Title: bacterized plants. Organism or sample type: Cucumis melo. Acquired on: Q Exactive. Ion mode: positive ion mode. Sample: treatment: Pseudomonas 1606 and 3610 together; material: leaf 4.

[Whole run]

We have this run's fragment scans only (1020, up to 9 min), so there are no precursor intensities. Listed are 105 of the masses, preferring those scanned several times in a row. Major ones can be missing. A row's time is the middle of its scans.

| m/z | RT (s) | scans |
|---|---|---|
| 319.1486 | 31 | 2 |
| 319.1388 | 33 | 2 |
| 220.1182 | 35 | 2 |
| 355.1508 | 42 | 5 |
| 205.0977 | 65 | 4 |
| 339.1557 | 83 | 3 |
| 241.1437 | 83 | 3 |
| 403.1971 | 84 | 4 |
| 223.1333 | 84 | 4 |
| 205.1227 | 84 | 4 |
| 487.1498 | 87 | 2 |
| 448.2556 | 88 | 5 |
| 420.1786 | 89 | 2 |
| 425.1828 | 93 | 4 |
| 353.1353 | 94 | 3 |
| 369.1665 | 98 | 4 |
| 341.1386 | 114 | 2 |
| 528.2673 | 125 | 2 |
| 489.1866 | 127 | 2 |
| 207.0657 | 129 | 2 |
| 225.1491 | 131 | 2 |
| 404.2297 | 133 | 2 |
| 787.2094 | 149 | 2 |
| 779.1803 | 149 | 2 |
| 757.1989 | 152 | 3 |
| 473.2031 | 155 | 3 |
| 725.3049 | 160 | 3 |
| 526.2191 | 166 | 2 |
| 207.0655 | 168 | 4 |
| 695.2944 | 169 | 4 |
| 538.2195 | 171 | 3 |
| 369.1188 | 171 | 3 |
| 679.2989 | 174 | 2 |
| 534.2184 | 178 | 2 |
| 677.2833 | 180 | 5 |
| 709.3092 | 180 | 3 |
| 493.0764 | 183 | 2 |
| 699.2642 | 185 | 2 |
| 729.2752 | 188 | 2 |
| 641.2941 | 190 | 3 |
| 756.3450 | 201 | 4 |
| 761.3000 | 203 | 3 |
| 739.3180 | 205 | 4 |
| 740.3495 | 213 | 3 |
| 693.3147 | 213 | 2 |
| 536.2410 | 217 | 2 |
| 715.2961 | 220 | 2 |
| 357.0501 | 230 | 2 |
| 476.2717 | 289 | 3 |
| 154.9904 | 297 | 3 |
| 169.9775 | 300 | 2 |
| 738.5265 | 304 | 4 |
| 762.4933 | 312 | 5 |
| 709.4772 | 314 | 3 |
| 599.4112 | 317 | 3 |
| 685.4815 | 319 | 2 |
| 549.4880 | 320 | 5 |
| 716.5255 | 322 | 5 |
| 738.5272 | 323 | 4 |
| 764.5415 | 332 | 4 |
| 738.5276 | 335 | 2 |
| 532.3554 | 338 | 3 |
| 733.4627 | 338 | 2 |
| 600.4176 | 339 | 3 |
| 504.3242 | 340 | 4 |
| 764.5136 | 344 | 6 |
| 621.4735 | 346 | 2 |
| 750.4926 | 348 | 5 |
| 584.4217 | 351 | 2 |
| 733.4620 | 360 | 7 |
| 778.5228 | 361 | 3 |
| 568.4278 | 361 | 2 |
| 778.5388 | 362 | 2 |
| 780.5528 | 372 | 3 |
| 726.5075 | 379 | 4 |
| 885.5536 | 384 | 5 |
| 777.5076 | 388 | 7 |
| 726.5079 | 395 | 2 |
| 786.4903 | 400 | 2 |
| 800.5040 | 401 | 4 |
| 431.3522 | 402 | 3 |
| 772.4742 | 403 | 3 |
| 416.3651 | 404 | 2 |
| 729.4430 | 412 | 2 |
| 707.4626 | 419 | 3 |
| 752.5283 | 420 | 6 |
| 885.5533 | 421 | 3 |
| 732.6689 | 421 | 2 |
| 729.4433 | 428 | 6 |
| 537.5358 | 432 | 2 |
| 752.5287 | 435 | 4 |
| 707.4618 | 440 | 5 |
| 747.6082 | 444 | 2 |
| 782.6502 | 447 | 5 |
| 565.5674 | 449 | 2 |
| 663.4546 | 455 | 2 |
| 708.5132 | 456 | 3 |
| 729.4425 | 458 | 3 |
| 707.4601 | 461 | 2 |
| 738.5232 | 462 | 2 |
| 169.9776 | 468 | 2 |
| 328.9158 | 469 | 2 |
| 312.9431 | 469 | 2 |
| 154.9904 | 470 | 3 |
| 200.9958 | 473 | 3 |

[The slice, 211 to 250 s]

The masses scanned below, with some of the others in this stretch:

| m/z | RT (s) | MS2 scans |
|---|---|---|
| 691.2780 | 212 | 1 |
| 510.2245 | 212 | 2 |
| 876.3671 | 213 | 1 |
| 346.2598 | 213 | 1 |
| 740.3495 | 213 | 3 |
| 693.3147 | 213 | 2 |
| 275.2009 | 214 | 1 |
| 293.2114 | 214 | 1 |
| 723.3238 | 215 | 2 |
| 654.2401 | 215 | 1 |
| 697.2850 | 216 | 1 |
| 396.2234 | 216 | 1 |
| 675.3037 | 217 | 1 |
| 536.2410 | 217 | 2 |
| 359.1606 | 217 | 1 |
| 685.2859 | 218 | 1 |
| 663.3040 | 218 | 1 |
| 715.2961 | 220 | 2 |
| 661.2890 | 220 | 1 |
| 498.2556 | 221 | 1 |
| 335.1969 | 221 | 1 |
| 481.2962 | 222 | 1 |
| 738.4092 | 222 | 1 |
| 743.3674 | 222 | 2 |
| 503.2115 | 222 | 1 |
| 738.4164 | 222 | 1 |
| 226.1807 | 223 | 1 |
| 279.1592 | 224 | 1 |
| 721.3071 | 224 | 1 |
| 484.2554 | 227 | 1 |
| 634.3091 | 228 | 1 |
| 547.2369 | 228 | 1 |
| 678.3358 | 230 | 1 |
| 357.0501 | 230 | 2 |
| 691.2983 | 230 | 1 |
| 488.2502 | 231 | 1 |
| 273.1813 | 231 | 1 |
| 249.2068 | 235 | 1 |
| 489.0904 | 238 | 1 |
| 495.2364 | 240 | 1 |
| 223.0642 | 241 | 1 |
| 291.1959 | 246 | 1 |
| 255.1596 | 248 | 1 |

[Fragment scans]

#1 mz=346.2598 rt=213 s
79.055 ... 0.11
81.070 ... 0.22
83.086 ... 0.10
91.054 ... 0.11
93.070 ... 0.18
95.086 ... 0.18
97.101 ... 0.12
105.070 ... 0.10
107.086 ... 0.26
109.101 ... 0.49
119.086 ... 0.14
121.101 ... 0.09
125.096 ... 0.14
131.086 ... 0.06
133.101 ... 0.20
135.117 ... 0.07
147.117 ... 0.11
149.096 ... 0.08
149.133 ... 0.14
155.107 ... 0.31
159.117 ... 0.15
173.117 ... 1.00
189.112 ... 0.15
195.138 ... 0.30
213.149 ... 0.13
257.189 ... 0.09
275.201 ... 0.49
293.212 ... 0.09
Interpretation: Likely formula C18H32O5 ([M+NH4]+, ion C18H36NO5+). Class: Fatty Acyls.
Annotated peaks: 293.212 C18H29O3+ (2 H2O + NH3 lost); 275.201 C18H27O2+; 257.189 C18H25O+; 213.149 C12H21O3+ (C6H15NO2 lost); 189.112 C9H17O4+ (C9H19NO lost); 173.117 C9H17O3+ (C9H19NO2 lost); 159.117 C12H15+; 155.107 C9H15O2+ (C9H21NO3 lost); 149.133 C11H17+; 149.096 C10H13O+; 147.117 C11H15+; 135.117 C10H15+; 133.101 C10H13+; 131.086 C10H11+; 125.096 C8H13O+; 121.101 C9H13+; 119.086 C9H11+; 109.101 C8H13+; 107.086 C8H11+; 105.070 C8H9+; 97.101 C7H13+; 95.086 C7H11+; 93.070 C7H9+; 91.054 C7H7+; 83.086 C6H11+; 81.070 C6H9+; 79.055 C6H7+

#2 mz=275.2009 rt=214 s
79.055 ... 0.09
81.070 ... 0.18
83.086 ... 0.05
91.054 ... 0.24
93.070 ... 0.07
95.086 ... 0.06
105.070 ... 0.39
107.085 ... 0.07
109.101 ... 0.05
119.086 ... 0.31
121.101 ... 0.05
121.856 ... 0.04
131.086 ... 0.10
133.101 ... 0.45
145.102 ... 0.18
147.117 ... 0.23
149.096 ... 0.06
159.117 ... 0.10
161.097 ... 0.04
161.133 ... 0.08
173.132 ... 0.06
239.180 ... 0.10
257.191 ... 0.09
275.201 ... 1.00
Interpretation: Composition C18H27O2+; not identified further. Class: Fatty Acyls.
Annotated peaks: 275.201 C18H27O2+ (precursor); 257.191 C18H25O+ (H2O lost); 239.180 C18H23+ (2 H2O lost); 173.132 C13H17+ (C5H10O2 lost); 161.133 C12H17+ (C6H10O2 lost); 161.097 C11H13O+ (C7H14O lost); 159.117 C12H15+ (C6H12O2 lost); 149.096 C10H13O+ (C8H14O lost); 147.117 C11H15+ (C7H12O2 lost); 145.102 C11H13+ (C7H14O2 lost); 133.101 C10H13+ (C8H14O2 lost); 131.086 C10H11+ (C8H16O2 lost); 121.101 C9H13+ (C9H14O2 lost); 119.086 C9H11+ (C9H16O2 lost); 109.101 C8H13+ (C10H14O2 lost); 107.085 C8H11+ (C10H16O2 lost); 105.070 C8H9+ (C10H18O2 lost); 95.086 C7H11+ (C11H16O2 lost); 93.070 C7H9+ (C11H18O2 lost); 91.054 C7H7+ (C11H20O2 lost); 83.086 C6H11+ (C12H16O2 lost); 81.070 C6H9+ (C12H18O2 lost); 79.055 C6H7+ (C12H20O2 lost)

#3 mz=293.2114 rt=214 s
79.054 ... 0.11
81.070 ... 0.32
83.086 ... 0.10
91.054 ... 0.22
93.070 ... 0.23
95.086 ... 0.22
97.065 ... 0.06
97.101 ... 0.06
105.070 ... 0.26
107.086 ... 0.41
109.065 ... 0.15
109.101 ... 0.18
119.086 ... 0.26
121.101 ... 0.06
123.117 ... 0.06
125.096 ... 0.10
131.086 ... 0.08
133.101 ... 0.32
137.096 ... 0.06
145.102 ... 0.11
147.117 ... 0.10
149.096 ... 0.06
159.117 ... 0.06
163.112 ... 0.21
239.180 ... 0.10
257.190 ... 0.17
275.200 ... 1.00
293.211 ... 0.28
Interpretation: Appears at about the same time as scan 1, and together they fit one molecule, C18H32O5, as [M+NH4]+ there and [M+H-2H2O]+ here. That would make the ion C18H29O3+.
Annotated peaks: 293.211 C18H29O3+ (precursor); 275.200 C18H27O2+ (H2O lost); 257.190 C18H25O+ (2 H2O lost); 239.180 C18H23+ (3 H2O lost); 163.112 C11H15O+ (C7H14O2 lost); 159.117 C12H15+ (C6H14O3 lost); 149.096 C10H13O+ (C8H16O2 lost); 147.117 C11H15+ (C7H14O3 lost); 145.102 C11H13+ (C7H16O3 lost); 137.096 C9H13O+ (C9H16O2 lost); 133.101 C10H13+ (C8H16O3 lost); 131.086 C10H11+ (C8H18O3 lost); 125.096 C8H13O+ (C10H16O2 lost); 123.117 C9H15+ (C9H14O3 lost); 121.101 C9H13+ (C9H16O3 lost); 119.086 C9H11+ (C9H18O3 lost); 109.101 C8H13+ (C10H16O3 lost); 109.065 C7H9O+ (C11H20O2 lost); 107.086 C8H11+ (C10H18O3 lost); 105.070 C8H9+ (C10H20O3 lost); 97.101 C7H13+ (C11H16O3 lost); 97.065 C6H9O+ (C12H20O2 lost); 95.086 C7H11+ (C11H18O3 lost); 93.070 C7H9+; 91.054 C7H7+; 83.086 C6H11+; 81.070 C6H9+; 79.054 C6H7+

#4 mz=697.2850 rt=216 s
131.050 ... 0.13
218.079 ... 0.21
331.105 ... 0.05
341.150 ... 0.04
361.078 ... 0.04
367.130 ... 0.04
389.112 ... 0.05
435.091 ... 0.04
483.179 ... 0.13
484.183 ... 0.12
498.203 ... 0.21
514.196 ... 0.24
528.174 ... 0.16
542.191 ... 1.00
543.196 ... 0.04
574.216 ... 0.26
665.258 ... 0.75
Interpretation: Likely formula C36H42N4O9 ([M+Na]+, ion C36H42N4NaO9+).
Annotated peaks: 665.258 C35H38N4NaO8+ (CH4O lost); 574.216 C29H33N3NaO8+ (C7H9NO lost); 528.174 C27H27N3NaO7+ (C9H15NO2 lost); 514.196 C27H29N3NaO6+ (C9H13NO3 lost); 435.091 C19H16N4NaO7+; 218.079 C10H13NNaO3+; 131.050 C9H7O+

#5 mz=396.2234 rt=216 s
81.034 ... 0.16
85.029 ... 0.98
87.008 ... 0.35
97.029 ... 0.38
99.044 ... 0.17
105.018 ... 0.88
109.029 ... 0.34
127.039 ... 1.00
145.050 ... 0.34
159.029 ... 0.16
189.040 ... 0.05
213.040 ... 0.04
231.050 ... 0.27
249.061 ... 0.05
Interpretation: Likely formula C17H30O9 ([M+NH4]+, ion C17H34NO9+). Class: Fatty Acyls.
Annotated peaks: 189.040 C7H9O6+; 159.029 C6H7O5+; 145.050 C6H9O4+; 127.039 C6H7O3+; 109.029 C6H5O2+; 105.018 C3H5O4+; 99.044 C5H7O2+; 97.029 C5H5O2+; 87.008 C3H3O3+; 85.029 C4H5O2+; 81.034 C5H5O+
Candidates for C17H30O9 [M+NH4]+, with the chance of each: CCCCCCCCOC1OC(COC(=O)CC(=O)O)C(O)C(O)C1O (in silico): 17%; none of these: 83%

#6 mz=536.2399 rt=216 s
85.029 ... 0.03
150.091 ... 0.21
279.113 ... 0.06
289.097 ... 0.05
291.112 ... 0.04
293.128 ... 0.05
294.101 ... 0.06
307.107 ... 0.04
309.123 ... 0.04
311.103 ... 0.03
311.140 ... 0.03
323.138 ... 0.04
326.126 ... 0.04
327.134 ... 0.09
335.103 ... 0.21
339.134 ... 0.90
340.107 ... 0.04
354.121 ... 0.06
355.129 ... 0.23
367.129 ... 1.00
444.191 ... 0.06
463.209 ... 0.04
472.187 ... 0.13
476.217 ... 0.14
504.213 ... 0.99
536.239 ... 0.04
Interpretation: Likely formula C29H33N3O7 ([M+H]+, ion C29H34N3O7+). Class: Tetrapyrroles and derivatives.
Annotated peaks: 536.239 C29H34N3O7+ (precursor); 504.213 C28H30N3O6+ (CH4O lost); 476.217 C27H30N3O5+ (C2H4O2 lost); 472.187 C27H26N3O5+; 444.191 C26H26N3O4+ (C3H8O3 lost); 367.129 C20H19N2O5+ (C9H15NO2 lost); 355.129 C19H19N2O5+ (C10H15NO2 lost); 339.134 C19H19N2O4+ (C10H15NO3 lost); 335.103 C19H15N2O4+; 327.134 C18H19N2O4+; 323.138 C19H19N2O3+; 309.123 C18H17N2O3+; 293.128 C18H17N2O2+; 289.097 C18H13N2O2+; 279.113 C17H15N2O2+; 150.091 C9H12NO+

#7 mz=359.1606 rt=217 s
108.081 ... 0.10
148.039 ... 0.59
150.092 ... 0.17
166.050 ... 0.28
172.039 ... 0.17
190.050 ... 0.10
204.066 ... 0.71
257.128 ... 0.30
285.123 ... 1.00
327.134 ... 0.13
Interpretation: Likely formula C19H22N2O5 ([M+H]+, ion C19H23N2O5+).
Annotated peaks: 327.134 C18H19N2O4+ (CH4O lost); 285.123 C16H17N2O3+ (C3H6O2 lost); 257.128 C15H17N2O2+ (C4H6O3 lost); 204.066 C11H10NO3+ (C8H13NO2 lost); 190.050 C10H8NO3+ (C9H15NO2 lost); 172.039 C10H6NO2+ (C9H17NO3 lost); 166.050 C8H8NO3+ (C11H15NO2 lost); 150.092 C9H12NO+; 148.039 C8H6NO2+; 108.081 C7H10N+

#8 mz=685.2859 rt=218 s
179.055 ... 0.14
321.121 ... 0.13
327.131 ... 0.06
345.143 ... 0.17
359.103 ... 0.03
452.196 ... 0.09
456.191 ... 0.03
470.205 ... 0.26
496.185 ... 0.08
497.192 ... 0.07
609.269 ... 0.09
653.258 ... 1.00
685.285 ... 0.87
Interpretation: Likely formula C35H42N4O9 ([M+Na]+, ion C35H42N4NaO9+). Class: Tetrapyrroles and derivatives.
Annotated peaks: 685.285 C35H42N4NaO9+ (precursor); 653.258 C34H38N4NaO8+ (CH4O lost); 496.185 C27H27N3NaO5+ (C8H15NO4 lost); 470.205 C26H29N3NaO4+; 345.143 C16H22N2NaO5+; 321.121 C17H18N2NaO3+; 179.055 C6H11O6+
Candidates for C35H42N4O9 [M+Na]+, with the chance of each: CCc1c(Cc2[nH]c3c(c2C)C(=O)C(C(=O)OC)C3c2[nH]c(CC3NC(=O)C(C(O)CO)=C3C)c(C)c2CCC(=O)O)[nH]c(C=O)c1C (in silico): 9%; COC(=O)C1C(=O)c2c([nH]c(Cc3[nH]c(C=O)c(C)c3CCO)c2C)C1c1[nH]c(CC2NC(=O)C(CCO)=C2C)c(C)c1CCC(=O)O (in silico): 7%; none of these: 84%

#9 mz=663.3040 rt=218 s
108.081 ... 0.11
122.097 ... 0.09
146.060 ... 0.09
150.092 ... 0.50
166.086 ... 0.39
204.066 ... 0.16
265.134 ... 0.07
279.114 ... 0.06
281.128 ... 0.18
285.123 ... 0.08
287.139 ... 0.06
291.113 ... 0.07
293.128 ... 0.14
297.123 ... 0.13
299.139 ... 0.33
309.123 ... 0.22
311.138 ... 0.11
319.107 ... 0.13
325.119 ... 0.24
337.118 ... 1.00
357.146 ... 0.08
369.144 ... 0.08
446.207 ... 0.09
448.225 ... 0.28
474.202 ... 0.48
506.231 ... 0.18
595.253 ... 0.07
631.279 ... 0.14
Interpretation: Comes out with scan 8, and the two masses fit one molecule, C35H42N4O9, as [M+Na]+ there and [M+H]+ here. So this ion is probably C35H43N4O9+.
Annotated peaks: 631.279 C34H39N4O8+ (CH4O lost); 474.202 C27H28N3O5+ (C8H15NO4 lost); 448.225 C26H30N3O4+; 446.207 C26H28N3O4+; 369.144 C20H21N2O5+; 357.146 C19H21N2O5+; 337.118 C19H17N2O4+; 325.119 C18H17N2O4+; 319.107 C19H15N2O3+; 309.123 C18H17N2O3+; 299.139 C17H19N2O3+; 297.123 C17H17N2O3+; 293.128 C18H17N2O2+; 291.113 C18H15N2O2+; 287.139 C16H19N2O3+; 285.123 C16H17N2O3+; 281.128 C17H17N2O2+; 279.114 C17H15N2O2+; 265.134 C17H17N2O+; 204.066 C11H10NO3+; 166.086 C9H12NO2+; 150.092 C9H12NO+; 146.060 C9H8NO+; 122.097 C8H12N+; 108.081 C7H10N+
Candidates for C35H42N4O9 [M+H]+, with the chance of each: CCc1c(Cc2[nH]c3c(c2C)C(=O)C(C(=O)OC)C3c2[nH]c(CC3NC(=O)C(C(O)CO)=C3C)c(C)c2CCC(=O)O)[nH]c(C=O)c1C (in silico): 6%; COC(=O)C1C(=O)c2c([nH]c(Cc3[nH]c(C=O)c(C)c3CCO)c2C)C1c1[nH]c(CC2NC(=O)C(CCO)=C2C)c(C)c1CCC(=O)O (in silico): 5%; CC(=O)CCc1c(C2c3[nH]c(Cc4[nH]c(C=O)c(C)c4CCO)c(C)c3C(=O)C2C(=O)O)[nH]c(CC2NC(=O)C(C(O)CO)=C2C)c1C: 3%; none of these: 86%

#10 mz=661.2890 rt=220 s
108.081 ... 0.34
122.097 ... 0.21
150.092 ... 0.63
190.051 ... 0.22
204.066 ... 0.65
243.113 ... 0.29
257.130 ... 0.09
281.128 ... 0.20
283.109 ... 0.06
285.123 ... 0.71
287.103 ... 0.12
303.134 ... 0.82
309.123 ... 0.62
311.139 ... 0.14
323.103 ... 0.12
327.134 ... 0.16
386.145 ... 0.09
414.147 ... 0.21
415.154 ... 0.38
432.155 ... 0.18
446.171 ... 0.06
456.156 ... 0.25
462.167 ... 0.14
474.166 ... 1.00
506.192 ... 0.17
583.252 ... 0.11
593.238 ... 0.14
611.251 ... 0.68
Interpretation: Likely formula C35H40N4O9 ([M+H]+, ion C35H41N4O9+). Class: Tetrapyrroles and derivatives.
Annotated peaks: 611.251 C34H35N4O7+; 583.252 C30H37N3O9+•; 506.192 C27H28N3O7+ (C8H13NO2 lost); 474.166 C26H24N3O6+ (C9H17NO3 lost); 462.167 C25H24N3O6+ (C10H17NO3 lost); 456.156 C26H22N3O5+; 446.171 C25H24N3O5+; 432.155 C24H22N3O5+; 415.154 C26H23O5+; 386.145 C17H24NO9+; 327.134 C18H19N2O4+; 323.103 C18H15N2O4+; 311.139 C18H19N2O3+; 309.123 C18H17N2O3+; 303.134 C16H19N2O4+; 287.103 C15H15N2O4+; 285.123 C16H17N2O3+; 283.109 C16H15N2O3+; 281.128 C17H17N2O2+; 257.130 C15H17N2O2+; 243.113 C14H15N2O2+; 204.066 C11H10NO3+; 190.051 C10H8NO3+; 150.092 C9H12NO+; 122.097 C8H12N+; 108.081 C7H10N+
Candidates for C35H40N4O9 [M+H]+, with the chance of each: CCc1c(Cc2[nH]c3c(c2C)C(=O)C(C(=O)OC)C3c2[nH]c(C=C3NC(=O)C(C(O)CO)=C3C)c(C)c2CCC(=O)O)[nH]c(C=O)c1C (in silico): 20%; none of these: 80%

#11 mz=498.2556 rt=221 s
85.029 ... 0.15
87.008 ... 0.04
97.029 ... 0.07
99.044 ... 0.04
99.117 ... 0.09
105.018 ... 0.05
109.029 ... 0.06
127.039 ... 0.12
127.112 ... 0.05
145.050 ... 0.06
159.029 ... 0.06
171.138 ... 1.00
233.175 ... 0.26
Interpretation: Likely formula C21H36O12 ([M+NH4]+, ion C21H40NO12+).
Annotated peaks: 233.175 C12H25O4+; 171.138 C10H19O2+; 159.029 C6H7O5+; 145.050 C6H9O4+; 127.112 C8H15O+; 127.039 C6H7O3+; 109.029 C6H5O2+; 105.018 C3H5O4+; 99.117 C7H15+; 97.029 C5H5O2+; 87.008 C3H3O3+; 85.029 C4H5O2+

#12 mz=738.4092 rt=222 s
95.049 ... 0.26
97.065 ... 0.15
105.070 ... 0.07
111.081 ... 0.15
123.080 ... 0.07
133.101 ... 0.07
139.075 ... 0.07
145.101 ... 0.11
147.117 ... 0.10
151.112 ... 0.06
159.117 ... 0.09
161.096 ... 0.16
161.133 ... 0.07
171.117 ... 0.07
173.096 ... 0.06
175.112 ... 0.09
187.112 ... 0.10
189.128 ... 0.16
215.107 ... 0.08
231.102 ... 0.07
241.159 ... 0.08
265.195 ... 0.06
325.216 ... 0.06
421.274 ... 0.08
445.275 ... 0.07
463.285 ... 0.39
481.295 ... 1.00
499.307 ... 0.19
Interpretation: [M+NH4]+ of C38H56O13. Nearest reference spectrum Cucurbitacin B 2-O-beta-D-glucoside, CC(=O)OC(C)(C)C=CC(=O)C(C)(O)C1C(O)CC2(C)C3CC=C4C(CC(OC5OC(CO)C(O)C(O)C5O)C(=O)C4(C)C)C3(C)C(=O)CC12C; the fit is partial, so an isomer is as likely.
Annotated peaks: 481.295 C30H41O5+; 421.274 C28H37O3+; 325.216 C22H29O2+; 265.195 C20H25+; 241.159 C17H21O+; 231.102 C14H15O3+; 189.128 C13H17O+; 187.112 C13H15O+; 175.112 C12H15O+; 171.117 C13H15+; 161.133 C12H17+; 161.096 C11H13O+; 159.117 C12H15+; 151.112 C10H15O+; 147.117 C11H15+; 145.101 C11H13+; 139.075 C8H11O2+; 133.101 C10H13+; 123.080 C8H11O+; 111.081 C7H11O+; 97.065 C6H9O+; 95.049 C6H7O+

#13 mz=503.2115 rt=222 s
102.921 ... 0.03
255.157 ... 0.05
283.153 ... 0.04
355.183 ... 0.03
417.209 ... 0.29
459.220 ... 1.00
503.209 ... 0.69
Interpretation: Appears at about the same time as scan 11, and together they fit one molecule, C21H36O12, as [M+NH4]+ there and [M+Na]+ here. That would make the ion C21H36NaO12+.
Annotated peaks: 503.209 C21H36NaO12+ (precursor); 459.220 C20H36NaO10+ (CO2 lost); 417.209 C18H34NaO9+ (C3H2O3 lost); 283.153 C13H24NaO5+; 255.157 C12H24NaO4+

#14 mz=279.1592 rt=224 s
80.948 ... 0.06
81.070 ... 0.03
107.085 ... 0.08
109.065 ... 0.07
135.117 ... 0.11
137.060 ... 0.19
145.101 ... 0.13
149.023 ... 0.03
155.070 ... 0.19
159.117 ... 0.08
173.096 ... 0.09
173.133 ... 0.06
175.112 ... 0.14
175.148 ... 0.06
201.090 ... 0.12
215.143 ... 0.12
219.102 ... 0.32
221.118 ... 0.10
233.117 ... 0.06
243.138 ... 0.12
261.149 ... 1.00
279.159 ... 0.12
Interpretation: Likely formula C16H22O4 ([M+H]+, ion C16H23O4+).
Annotated peaks: 279.159 C16H23O4+ (precursor); 261.149 C16H21O3+ (H2O lost); 243.138 C16H19O2+ (2 H2O lost); 233.117 C14H17O3+ (C2H6O lost); 221.118 C13H17O3+ (C3H6O lost); 219.102 C13H15O3+ (C3H8O lost); 215.143 C15H19O+ (CH2O2 + H2O lost); 175.148 C13H19+ (C3H4O4 lost); 175.112 C12H15O+ (C4H8O3 lost); 173.133 C13H17+ (C3H6O4 lost); 173.096 C12H13O+ (C4H10O3 lost); 159.117 C12H15+ (C4H8O4 lost); 155.070 C8H11O3+ (C8H12O lost); 145.101 C11H13+ (C5H10O4 lost); 137.060 C8H9O2+ (C8H14O2 lost); 135.117 C10H15+ (C6H8O4 lost); 109.065 C7H9O+ (C9H14O3 lost); 107.085 C8H11+ (C8H12O4 lost)

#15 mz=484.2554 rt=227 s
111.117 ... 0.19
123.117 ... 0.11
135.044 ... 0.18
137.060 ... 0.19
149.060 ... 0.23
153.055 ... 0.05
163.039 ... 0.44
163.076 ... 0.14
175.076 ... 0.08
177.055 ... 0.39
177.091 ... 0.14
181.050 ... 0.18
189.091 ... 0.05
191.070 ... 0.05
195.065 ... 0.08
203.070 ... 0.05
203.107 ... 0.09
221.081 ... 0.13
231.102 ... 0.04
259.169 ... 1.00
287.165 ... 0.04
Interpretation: Likely formula C24H34O9 ([M+NH4]+, ion C24H38NO9+).
Annotated peaks: 287.165 C18H23O3+ (C6H15NO6 lost); 259.169 C17H23O2+; 221.081 C12H13O4+; 203.107 C13H15O2+; 203.070 C12H11O3+; 195.065 C10H11O4+; 191.070 C11H11O3+; 189.091 C12H13O2+; 181.050 C9H9O4+; 177.091 C11H13O2+; 177.055 C10H9O3+; 175.076 C11H11O2+; 163.076 C10H11O2+; 163.039 C9H7O3+; 153.055 C8H9O3+; 149.060 C9H9O2+; 137.060 C8H9O2+; 135.044 C8H7O2+; 123.117 C9H15+; 111.117 C8H15+

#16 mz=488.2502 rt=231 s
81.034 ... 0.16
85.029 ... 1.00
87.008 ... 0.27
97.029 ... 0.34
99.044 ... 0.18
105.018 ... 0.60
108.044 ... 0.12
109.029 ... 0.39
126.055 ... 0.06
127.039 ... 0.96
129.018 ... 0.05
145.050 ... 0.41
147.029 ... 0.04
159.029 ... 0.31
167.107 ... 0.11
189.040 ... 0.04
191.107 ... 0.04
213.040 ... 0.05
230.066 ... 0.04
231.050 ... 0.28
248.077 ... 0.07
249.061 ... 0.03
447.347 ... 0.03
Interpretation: Likely formula C23H34O10 ([M+NH4]+, ion C23H38NO10+).
Annotated peaks: 248.077 C9H14NO7+; 231.050 C9H11O7+; 213.040 C9H9O6+; 189.040 C7H9O6+; 167.107 C10H15O2+; 159.029 C6H7O5+; 147.029 C5H7O5+; 145.050 C6H9O4+; 129.018 C5H5O4+; 127.039 C6H7O3+; 109.029 C6H5O2+; 105.018 C3H5O4+; 99.044 C5H7O2+; 97.029 C5H5O2+; 87.008 C3H3O3+; 85.029 C4H5O2+; 81.034 C5H5O+
Candidates for C23H34O10 [M+NH4]+, with the chance of each: CC(C)(C)c1cc(OC2OC(COC(=O)CC(=O)O)C(O)C(O)C2O)cc(C(C)(C)C)c1O (in silico): 10%; none of these: 90%

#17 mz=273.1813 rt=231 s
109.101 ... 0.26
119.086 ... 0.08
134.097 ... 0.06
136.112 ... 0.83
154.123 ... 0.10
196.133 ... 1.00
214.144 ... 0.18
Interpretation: Likely formula C13H21NO4 ([M+NH4]+, ion C13H25N2O4+).
Annotated peaks: 214.144 C11H20NO3+ (C2H5NO lost); 196.133 C11H18NO2+ (C2H7NO2 lost); 154.123 C9H16NO+ (C4H9NO3 lost); 136.112 C9H14N+ (C4H11NO4 lost); 134.097 C9H12N+; 119.086 C9H11+; 109.101 C8H13+ (C5H12N2O4 lost)

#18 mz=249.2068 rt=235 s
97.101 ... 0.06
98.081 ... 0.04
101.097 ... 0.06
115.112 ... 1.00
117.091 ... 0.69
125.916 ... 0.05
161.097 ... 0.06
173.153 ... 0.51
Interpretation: Likely formula C13H28O4 ([M+H]+, ion C13H29O4+). Class: Organooxygen compounds.
Annotated peaks: 173.153 C10H21O2+ (C3H8O2 lost); 117.091 C6H13O2+ (C7H16O2 lost); 115.112 C7H15O+ (C6H14O3 lost); 101.097 C6H13O+ (C7H16O3 lost); 97.101 C7H13+

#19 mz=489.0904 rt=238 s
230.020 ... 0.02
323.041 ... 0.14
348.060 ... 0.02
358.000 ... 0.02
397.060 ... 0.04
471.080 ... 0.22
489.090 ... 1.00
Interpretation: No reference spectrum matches. Candidate ion formulas, none certain: C21H21N4O6S2+ 0.29. Neutral losses: H2O to 471.080.

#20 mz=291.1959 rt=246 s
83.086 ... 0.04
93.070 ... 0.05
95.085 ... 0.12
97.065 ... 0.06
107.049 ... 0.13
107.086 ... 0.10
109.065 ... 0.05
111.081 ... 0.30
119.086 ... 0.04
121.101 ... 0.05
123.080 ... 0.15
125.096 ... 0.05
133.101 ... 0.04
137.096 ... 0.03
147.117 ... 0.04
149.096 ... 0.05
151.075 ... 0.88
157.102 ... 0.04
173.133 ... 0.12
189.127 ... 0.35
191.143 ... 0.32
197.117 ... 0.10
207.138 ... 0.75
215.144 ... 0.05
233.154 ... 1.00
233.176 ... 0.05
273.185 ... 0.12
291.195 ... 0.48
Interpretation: Composition C18H27O3+; not identified further.
Annotated peaks: 291.195 C18H27O3+ (precursor); 273.185 C18H25O2+ (H2O lost); 233.154 C15H21O2+ (C3H6O lost); 215.144 C15H19O+ (C3H8O2 lost); 207.138 C13H19O2+ (C5H8O lost); 197.117 C11H17O3+ (C7H10 lost); 191.143 C13H19O+ (C5H8O2 lost); 189.127 C13H17O+ (C5H10O2 lost); 173.133 C13H17+ (C5H10O3 lost); 151.075 C9H11O2+ (C9H16O lost); 149.096 C10H13O+ (C8H14O2 lost); 147.117 C11H15+ (C7H12O3 lost); 125.096 C8H13O+ (C10H14O2 lost); 123.080 C8H11O+ (C10H16O2 lost); 121.101 C9H13+ (C9H14O3 lost); 119.086 C9H11+ (C9H16O3 lost); 111.081 C7H11O+ (C11H16O2 lost); 109.065 C7H9O+ (C11H18O2 lost); 107.086 C8H11+ (C10H16O3 lost); 107.049 C7H7O+ (C11H20O2 lost); 97.065 C6H9O+ (C12H18O2 lost); 95.085 C7H11+ (C11H16O3 lost); 93.070 C7H9+ (C11H18O3 lost); 83.086 C6H11+

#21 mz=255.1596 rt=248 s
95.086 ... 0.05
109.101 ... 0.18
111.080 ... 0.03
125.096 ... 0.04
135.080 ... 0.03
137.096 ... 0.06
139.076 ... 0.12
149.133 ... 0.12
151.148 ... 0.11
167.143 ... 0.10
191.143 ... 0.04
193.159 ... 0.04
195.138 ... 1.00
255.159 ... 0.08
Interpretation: Composition C14H23O4+; not identified further.
Annotated peaks: 255.159 C14H23O4+ (precursor); 195.138 C12H19O2+ (C2H4O2 lost); 193.159 C13H21O+ (CH2O3 lost); 191.143 C13H19O+ (CH2O2 + H2O lost); 167.143 C11H19O+ (C3H4O3 lost); 151.148 C11H19+ (C3H4O4 lost); 149.133 C11H17+ (C3H6O4 lost); 139.076 C8H11O2+ (C6H12O2 lost); 137.096 C9H13O+ (C5H10O3 lost); 125.096 C8H13O+ (C6H10O3 lost); 109.101 C8H13+ (C6H10O4 lost); 95.086 C7H11+ (C7H12O4 lost)

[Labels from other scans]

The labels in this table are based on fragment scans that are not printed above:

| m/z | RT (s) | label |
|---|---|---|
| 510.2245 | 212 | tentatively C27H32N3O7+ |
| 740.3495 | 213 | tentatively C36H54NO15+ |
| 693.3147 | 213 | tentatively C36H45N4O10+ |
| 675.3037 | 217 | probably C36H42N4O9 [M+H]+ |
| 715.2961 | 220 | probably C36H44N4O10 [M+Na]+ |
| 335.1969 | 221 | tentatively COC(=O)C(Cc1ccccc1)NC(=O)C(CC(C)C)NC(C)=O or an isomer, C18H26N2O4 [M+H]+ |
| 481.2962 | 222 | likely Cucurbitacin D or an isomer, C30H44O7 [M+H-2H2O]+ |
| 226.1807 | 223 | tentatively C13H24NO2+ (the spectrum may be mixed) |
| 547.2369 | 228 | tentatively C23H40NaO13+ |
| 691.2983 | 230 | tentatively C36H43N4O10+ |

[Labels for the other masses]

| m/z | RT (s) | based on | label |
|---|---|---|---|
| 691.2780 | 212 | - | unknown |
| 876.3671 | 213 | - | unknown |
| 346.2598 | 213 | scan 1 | probably C18H32O5 [M+NH4]+ |
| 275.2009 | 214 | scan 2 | C18H27O2+ |
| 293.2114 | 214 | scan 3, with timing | probably [M+H-2H2O]+ of the molecule that gives 346.2598 (C18H32O5) |
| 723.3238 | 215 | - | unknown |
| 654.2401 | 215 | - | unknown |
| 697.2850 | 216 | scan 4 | probably C36H42N4O9 [M+Na]+ |
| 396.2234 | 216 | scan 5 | probably C17H30O9 [M+NH4]+ |
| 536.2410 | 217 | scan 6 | probably C29H33N3O7 [M+H]+ |
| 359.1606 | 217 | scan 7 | probably C19H22N2O5 [M+H]+ |
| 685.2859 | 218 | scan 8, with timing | probably [M+Na]+ of the molecule that gives 663.3040 (C35H42N4O9) |
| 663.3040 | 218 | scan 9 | probably C35H42N4O9 [M+H]+ |
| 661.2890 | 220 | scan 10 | probably C35H40N4O9 [M+H]+ |
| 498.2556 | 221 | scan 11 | probably C21H36O12 [M+NH4]+ |
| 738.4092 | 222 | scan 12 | tentatively Cucurbitacin B 2-O-beta-D-glucoside or an isomer, C38H56O13 [M+NH4]+ |
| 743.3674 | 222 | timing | probably [M+Na]+ of the molecule that gives 738.4092 (tentatively Cucurbitacin B 2-O-beta-D-glucoside or an isomer) |
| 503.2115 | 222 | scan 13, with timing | probably [M+Na]+ of the molecule that gives 498.2556 (C21H36O12) |
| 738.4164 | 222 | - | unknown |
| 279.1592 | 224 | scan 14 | probably C16H22O4 [M+H]+ |
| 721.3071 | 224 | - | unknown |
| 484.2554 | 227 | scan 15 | probably C24H34O9 [M+NH4]+ |
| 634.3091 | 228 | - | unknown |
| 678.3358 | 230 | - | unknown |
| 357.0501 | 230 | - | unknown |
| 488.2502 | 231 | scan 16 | probably C23H34O10 [M+NH4]+ |
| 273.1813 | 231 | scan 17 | probably C13H21NO4 [M+NH4]+ |
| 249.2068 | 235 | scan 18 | probably C13H28O4 [M+H]+ |
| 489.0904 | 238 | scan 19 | unknown |
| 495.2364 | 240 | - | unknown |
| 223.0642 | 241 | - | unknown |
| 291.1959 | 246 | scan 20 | C18H27O3+ |
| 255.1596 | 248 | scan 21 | C14H23O4+ |

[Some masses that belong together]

- At 213 s, 2 masses probably come from one molecule, C18H32O5: 346.2598 [M+NH4]+ and 293.2114 [M+H-2H2O]+.
- At 218 s, 2 masses probably come from one molecule, C35H42N4O9: 663.3040 [M+H]+ and 685.2859 [M+Na]+.
- At 221 s, 2 masses probably come from one molecule, C21H36O12: 498.2556 [M+NH4]+ and 503.2115 [M+Na]+.
- At 222 s, 2 masses probably come from one molecule, tentatively Cucurbitacin B 2-O-beta-D-glucoside or an isomer (C38H56O13): 738.4092 [M+NH4]+ and 743.3674 [M+Na]+.